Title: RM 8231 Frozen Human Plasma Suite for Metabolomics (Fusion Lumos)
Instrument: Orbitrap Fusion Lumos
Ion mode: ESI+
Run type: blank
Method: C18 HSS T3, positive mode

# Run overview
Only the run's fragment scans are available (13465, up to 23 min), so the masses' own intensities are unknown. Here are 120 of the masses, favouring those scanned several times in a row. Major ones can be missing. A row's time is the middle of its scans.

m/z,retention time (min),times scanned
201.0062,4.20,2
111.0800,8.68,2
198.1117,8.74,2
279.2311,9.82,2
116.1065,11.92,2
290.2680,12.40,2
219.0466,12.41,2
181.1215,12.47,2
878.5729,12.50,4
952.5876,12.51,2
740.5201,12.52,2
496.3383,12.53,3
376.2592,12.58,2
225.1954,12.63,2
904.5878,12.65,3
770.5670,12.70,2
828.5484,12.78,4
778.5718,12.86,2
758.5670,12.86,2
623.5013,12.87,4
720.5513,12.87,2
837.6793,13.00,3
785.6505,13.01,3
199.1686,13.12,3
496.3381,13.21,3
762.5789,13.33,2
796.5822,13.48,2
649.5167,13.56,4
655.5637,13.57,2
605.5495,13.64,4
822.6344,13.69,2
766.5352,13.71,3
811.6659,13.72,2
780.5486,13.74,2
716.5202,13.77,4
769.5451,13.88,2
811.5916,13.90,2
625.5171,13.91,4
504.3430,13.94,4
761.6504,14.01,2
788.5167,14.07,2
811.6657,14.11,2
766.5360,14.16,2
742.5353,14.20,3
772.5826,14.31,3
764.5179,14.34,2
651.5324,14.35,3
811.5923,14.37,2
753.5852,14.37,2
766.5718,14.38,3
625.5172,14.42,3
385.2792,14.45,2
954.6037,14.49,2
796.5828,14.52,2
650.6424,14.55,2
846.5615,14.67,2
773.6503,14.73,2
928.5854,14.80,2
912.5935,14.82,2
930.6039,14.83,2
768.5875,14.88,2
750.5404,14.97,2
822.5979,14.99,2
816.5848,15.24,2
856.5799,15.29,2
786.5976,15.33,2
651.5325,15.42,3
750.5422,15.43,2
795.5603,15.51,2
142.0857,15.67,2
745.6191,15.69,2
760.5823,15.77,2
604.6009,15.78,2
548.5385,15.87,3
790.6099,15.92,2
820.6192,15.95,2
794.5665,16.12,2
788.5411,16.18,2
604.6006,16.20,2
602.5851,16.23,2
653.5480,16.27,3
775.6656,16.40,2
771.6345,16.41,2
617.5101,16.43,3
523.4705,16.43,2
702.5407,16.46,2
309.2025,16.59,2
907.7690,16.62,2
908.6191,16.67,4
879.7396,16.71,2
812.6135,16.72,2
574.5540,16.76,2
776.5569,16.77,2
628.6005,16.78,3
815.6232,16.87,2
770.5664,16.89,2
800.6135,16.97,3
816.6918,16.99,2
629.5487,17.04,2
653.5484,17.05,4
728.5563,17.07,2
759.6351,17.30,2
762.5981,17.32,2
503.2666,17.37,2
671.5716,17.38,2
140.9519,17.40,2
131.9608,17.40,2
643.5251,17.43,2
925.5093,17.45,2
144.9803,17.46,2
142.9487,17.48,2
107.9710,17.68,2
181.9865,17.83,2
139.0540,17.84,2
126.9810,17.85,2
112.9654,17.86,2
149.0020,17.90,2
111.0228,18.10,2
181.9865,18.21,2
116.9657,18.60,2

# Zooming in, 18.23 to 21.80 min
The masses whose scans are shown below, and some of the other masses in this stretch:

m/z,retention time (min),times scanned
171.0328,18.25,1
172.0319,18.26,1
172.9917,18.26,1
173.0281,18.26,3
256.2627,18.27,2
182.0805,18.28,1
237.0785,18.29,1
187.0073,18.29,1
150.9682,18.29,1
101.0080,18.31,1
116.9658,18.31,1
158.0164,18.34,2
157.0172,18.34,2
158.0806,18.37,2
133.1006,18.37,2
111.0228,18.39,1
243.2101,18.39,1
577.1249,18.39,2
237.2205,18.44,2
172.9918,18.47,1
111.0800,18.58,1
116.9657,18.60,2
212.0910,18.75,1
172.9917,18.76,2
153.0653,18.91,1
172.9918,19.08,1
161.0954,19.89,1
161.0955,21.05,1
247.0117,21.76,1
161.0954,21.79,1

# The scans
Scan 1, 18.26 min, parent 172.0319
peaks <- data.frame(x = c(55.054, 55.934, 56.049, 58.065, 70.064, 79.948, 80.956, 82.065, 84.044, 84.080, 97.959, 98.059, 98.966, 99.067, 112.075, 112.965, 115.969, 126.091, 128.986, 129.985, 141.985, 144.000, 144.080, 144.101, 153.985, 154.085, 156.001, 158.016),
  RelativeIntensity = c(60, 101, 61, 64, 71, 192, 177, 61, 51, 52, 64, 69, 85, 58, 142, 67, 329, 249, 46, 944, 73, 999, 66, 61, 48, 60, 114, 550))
Reads as calcium adduct ion (CaC7H13Cl+). Confidence 0.52.

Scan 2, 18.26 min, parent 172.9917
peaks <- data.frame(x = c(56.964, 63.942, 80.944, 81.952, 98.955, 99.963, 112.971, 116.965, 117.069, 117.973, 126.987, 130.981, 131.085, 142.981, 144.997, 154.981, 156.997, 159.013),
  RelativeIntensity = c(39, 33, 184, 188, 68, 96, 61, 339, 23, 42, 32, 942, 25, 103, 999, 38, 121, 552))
Reads as inorganic or metal-containing ion. Confidence 0.80.

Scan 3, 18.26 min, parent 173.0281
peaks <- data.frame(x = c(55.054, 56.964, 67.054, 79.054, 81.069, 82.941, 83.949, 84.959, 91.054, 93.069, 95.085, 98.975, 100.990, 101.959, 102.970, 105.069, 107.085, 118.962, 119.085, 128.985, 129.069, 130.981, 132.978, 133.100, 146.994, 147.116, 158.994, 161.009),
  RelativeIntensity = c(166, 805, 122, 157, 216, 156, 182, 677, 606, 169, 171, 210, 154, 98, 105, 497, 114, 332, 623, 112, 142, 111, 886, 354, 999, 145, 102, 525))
Reads as inorganic or metal-containing ion. This scan alone may not settle the call. Confidence 0.78.

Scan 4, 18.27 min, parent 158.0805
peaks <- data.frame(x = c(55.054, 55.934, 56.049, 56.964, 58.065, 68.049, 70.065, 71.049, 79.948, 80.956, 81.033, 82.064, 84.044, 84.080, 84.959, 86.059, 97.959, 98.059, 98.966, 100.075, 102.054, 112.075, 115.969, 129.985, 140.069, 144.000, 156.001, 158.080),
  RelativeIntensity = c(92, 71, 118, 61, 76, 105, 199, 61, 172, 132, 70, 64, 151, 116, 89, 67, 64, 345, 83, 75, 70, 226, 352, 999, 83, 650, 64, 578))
Ion formula probably C7H12NO3+. Much of the strong signal is not assigned to this ion.

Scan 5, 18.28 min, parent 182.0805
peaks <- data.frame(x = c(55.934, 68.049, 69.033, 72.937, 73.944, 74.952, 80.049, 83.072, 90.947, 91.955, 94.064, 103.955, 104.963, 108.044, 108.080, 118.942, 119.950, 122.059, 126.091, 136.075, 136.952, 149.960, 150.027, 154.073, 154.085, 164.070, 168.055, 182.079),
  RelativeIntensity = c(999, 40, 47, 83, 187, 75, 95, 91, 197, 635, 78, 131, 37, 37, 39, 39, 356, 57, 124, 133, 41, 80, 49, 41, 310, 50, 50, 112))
Ion formula probably C9H12NO3+. This ion alone may not settle the call. Much of the strong signal is not assigned to this ion.

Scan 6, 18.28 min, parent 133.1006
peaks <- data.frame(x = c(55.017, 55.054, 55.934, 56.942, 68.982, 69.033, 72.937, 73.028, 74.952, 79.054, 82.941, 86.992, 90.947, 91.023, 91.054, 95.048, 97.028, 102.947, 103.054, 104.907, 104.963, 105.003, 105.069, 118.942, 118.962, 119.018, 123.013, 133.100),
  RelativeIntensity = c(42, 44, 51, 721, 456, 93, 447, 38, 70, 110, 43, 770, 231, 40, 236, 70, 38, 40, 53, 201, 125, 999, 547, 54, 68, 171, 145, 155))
The ion is C10H13+. This ion alone may not settle the call. Much of the strong signal is not assigned to this ion.

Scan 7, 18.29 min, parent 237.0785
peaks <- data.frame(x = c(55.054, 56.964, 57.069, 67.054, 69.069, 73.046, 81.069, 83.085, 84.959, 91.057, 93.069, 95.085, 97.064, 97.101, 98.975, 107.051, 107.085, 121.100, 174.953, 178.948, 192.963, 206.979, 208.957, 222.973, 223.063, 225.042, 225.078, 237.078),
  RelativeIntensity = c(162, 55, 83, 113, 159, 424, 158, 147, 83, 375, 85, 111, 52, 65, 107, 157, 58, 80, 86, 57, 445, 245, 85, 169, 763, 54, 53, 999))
Reads as siloxane background ion. This scan alone may not settle the call. Confidence 0.93.

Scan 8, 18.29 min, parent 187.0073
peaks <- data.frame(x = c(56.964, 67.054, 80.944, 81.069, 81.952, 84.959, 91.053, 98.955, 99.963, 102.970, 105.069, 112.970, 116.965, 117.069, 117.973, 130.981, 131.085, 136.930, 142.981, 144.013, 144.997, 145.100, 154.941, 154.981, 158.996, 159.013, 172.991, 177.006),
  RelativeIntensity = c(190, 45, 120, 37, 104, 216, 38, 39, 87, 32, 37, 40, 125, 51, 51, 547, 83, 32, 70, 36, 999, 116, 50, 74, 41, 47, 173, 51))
Mass differences fit C2H2O to 144.997.

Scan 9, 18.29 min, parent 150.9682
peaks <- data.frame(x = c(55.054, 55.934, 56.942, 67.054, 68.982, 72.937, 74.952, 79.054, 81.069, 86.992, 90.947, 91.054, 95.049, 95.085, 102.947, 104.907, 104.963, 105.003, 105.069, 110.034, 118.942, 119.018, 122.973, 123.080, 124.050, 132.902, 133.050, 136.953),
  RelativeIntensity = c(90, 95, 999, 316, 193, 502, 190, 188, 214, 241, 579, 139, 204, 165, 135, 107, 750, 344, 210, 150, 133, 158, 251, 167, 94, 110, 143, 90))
Reads as iron adduct ion (FeC2H7O4+). Confidence 0.97.

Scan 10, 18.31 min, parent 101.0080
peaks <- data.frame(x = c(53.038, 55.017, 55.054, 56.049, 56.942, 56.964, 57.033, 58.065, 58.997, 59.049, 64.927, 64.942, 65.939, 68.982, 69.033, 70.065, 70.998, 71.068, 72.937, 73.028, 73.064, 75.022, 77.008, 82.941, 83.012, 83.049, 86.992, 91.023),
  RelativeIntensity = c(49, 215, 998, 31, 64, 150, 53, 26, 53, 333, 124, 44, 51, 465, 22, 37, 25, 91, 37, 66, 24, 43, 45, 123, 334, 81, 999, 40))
Reads as magnesium adduct ion (MgC2H5O3+). This scan alone may not settle the call. Confidence 0.95.

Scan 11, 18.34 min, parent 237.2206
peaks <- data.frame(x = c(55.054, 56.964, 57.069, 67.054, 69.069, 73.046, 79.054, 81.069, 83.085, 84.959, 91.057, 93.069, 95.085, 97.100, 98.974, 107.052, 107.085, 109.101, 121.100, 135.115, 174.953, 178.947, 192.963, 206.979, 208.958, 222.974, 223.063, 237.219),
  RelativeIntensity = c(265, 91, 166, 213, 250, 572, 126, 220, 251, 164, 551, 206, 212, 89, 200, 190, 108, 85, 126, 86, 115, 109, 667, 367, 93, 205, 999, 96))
The ion is C16H29O+. Much of the strong signal is not assigned to this ion.

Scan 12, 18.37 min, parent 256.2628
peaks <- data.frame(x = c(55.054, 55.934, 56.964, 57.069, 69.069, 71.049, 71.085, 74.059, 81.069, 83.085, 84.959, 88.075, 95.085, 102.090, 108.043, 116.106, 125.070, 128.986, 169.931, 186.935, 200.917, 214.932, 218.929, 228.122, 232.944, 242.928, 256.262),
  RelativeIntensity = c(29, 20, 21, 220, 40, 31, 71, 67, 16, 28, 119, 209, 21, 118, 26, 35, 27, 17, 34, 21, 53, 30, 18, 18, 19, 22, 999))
Likely Palmitamide, CCCCCCCCCCCCCCCC(N)=O or a close isomer (C16H33NO, [M+H]+). Confidence 0.77. Class: Fatty Acyls.
Candidates for C16H33NO [M+H]+, with the chance of each:
Palmitamide, CCCCCCCCCCCCCCCC(N)=O 33%
not listed 67%
Assigned peaks:
256.262: C16H34NO+ (precursor)
116.106: C6H14NO+
102.090: C5H12NO+
95.085: C7H11+
88.075: C4H10NO+
83.085: C6H11+
81.069: C6H9+
74.059: C3H8NO+
71.085: C5H11+
71.049: C4H7O+
69.069: C5H9+
57.069: C4H9+
55.054: C4H7+

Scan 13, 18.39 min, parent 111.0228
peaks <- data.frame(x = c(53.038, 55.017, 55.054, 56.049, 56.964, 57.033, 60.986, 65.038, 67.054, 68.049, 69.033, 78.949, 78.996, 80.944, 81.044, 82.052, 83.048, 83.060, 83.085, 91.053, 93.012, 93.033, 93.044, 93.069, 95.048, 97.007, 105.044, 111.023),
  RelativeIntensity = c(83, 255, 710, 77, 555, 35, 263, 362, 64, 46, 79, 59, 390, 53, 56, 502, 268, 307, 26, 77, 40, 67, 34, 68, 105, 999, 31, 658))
Mass differences fit CH4O to 78.996.

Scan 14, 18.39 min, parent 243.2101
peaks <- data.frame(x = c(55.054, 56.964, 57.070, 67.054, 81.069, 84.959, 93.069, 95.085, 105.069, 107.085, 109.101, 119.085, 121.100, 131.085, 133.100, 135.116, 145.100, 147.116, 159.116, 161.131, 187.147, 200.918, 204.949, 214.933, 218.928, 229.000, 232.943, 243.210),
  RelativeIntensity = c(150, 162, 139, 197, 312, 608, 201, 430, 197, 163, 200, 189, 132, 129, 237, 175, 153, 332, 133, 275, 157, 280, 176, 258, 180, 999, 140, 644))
Ion formula probably C18H27+. Confidence 0.78.
Assigned peaks:
243.210: C18H27+ (precursor)
187.147: C14H19+ (C4H8 lost)
161.131: C12H17+ (C6H10 lost)
159.116: C12H15+ (C6H12 lost)
147.116: C11H15+ (C7H12 lost)
145.100: C11H13+ (C7H14 lost)
135.116: C10H15+
133.100: C10H13+
131.085: C10H11+
121.100: C9H13+
119.085: C9H11+
109.101: C8H13+
107.085: C8H11+
105.069: C8H9+
95.085: C7H11+
93.069: C7H9+
81.069: C6H9+
67.054: C5H7+
57.070: C4H9+
55.054: C4H7+

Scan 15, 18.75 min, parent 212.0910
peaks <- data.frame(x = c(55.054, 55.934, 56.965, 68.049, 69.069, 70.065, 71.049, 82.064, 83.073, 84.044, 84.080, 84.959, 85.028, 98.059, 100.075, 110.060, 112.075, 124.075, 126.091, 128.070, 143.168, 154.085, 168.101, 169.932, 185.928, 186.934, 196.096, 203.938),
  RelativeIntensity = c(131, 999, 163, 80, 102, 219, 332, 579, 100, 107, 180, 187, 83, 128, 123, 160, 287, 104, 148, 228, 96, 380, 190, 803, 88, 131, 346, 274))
The ion is C10H14NO4+. Confidence 0.98.
Assigned peaks:
168.101: C9H14NO2+ (CO2 lost)
154.085: C8H12NO2+ (C2H2O2 lost)
128.070: C6H10NO2+ (C4H4O2 lost)
126.091: C7H12NO+ (C3H2O3 lost)
124.075: C7H10NO+ (C3H4O3 lost)
112.075: C6H10NO+
110.060: C6H8NO+
100.075: C5H10NO+
98.059: C5H8NO+
85.028: C4H5O2+
84.080: C5H10N+
84.044: C4H6NO+
82.064: C5H8N+
71.049: C4H7O+
70.065: C4H8N+
69.069: C5H9+
68.049: C4H6N+
55.054: C4H7+

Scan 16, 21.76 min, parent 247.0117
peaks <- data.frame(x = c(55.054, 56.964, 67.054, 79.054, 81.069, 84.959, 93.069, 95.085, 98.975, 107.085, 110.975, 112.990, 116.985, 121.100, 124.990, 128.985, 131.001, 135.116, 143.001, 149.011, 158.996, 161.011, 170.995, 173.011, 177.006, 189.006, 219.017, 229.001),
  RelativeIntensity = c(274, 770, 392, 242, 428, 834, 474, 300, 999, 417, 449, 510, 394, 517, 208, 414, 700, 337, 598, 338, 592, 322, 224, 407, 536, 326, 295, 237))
Reads as calcium adduct ion (CaC7H11O7+). Confidence 0.58.

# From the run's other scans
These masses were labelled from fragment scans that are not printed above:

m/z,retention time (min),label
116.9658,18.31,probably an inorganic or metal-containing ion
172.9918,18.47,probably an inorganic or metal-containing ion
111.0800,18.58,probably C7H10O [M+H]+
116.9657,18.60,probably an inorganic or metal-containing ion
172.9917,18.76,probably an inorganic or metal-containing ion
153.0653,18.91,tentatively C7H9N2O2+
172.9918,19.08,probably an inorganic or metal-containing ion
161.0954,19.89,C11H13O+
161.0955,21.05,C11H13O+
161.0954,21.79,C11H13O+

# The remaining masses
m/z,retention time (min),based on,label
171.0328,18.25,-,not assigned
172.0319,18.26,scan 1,probably a calcium adduct ion
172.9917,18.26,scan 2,probably an inorganic or metal-containing ion
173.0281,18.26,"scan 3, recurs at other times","probably an inorganic or metal-containing ion (perhaps background, or a peak's tail)"
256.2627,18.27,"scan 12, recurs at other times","likely Palmitamide or an isomer, C16H33NO [M+H]+, usually a lab contaminant (perhaps background, or a peak's tail)"
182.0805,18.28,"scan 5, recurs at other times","tentatively C9H12NO3+ (the spectrum may be mixed) (perhaps background, or a peak's tail)"
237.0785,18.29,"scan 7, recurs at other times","probably a siloxane background ion (perhaps background, or a peak's tail)"
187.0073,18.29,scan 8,not assigned
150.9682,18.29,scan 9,probably an iron adduct ion
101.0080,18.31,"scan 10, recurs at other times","probably a magnesium adduct ion (perhaps background, or a peak's tail)"
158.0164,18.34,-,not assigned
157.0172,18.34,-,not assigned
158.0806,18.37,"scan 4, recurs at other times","tentatively C7H12NO3+ (the spectrum may be mixed) (perhaps background, or a peak's tail)"
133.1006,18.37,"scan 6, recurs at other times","probably C10H13+ (the spectrum may be mixed) (perhaps background, or a peak's tail)"
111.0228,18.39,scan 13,not assigned
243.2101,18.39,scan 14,tentatively C18H27+
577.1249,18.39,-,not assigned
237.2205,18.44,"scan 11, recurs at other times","probably C16H29O+ (the spectrum may be mixed) (perhaps background, or a peak's tail)"
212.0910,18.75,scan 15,C10H14NO4+
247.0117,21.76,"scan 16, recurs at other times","probably a calcium adduct ion (perhaps background, or a peak's tail)"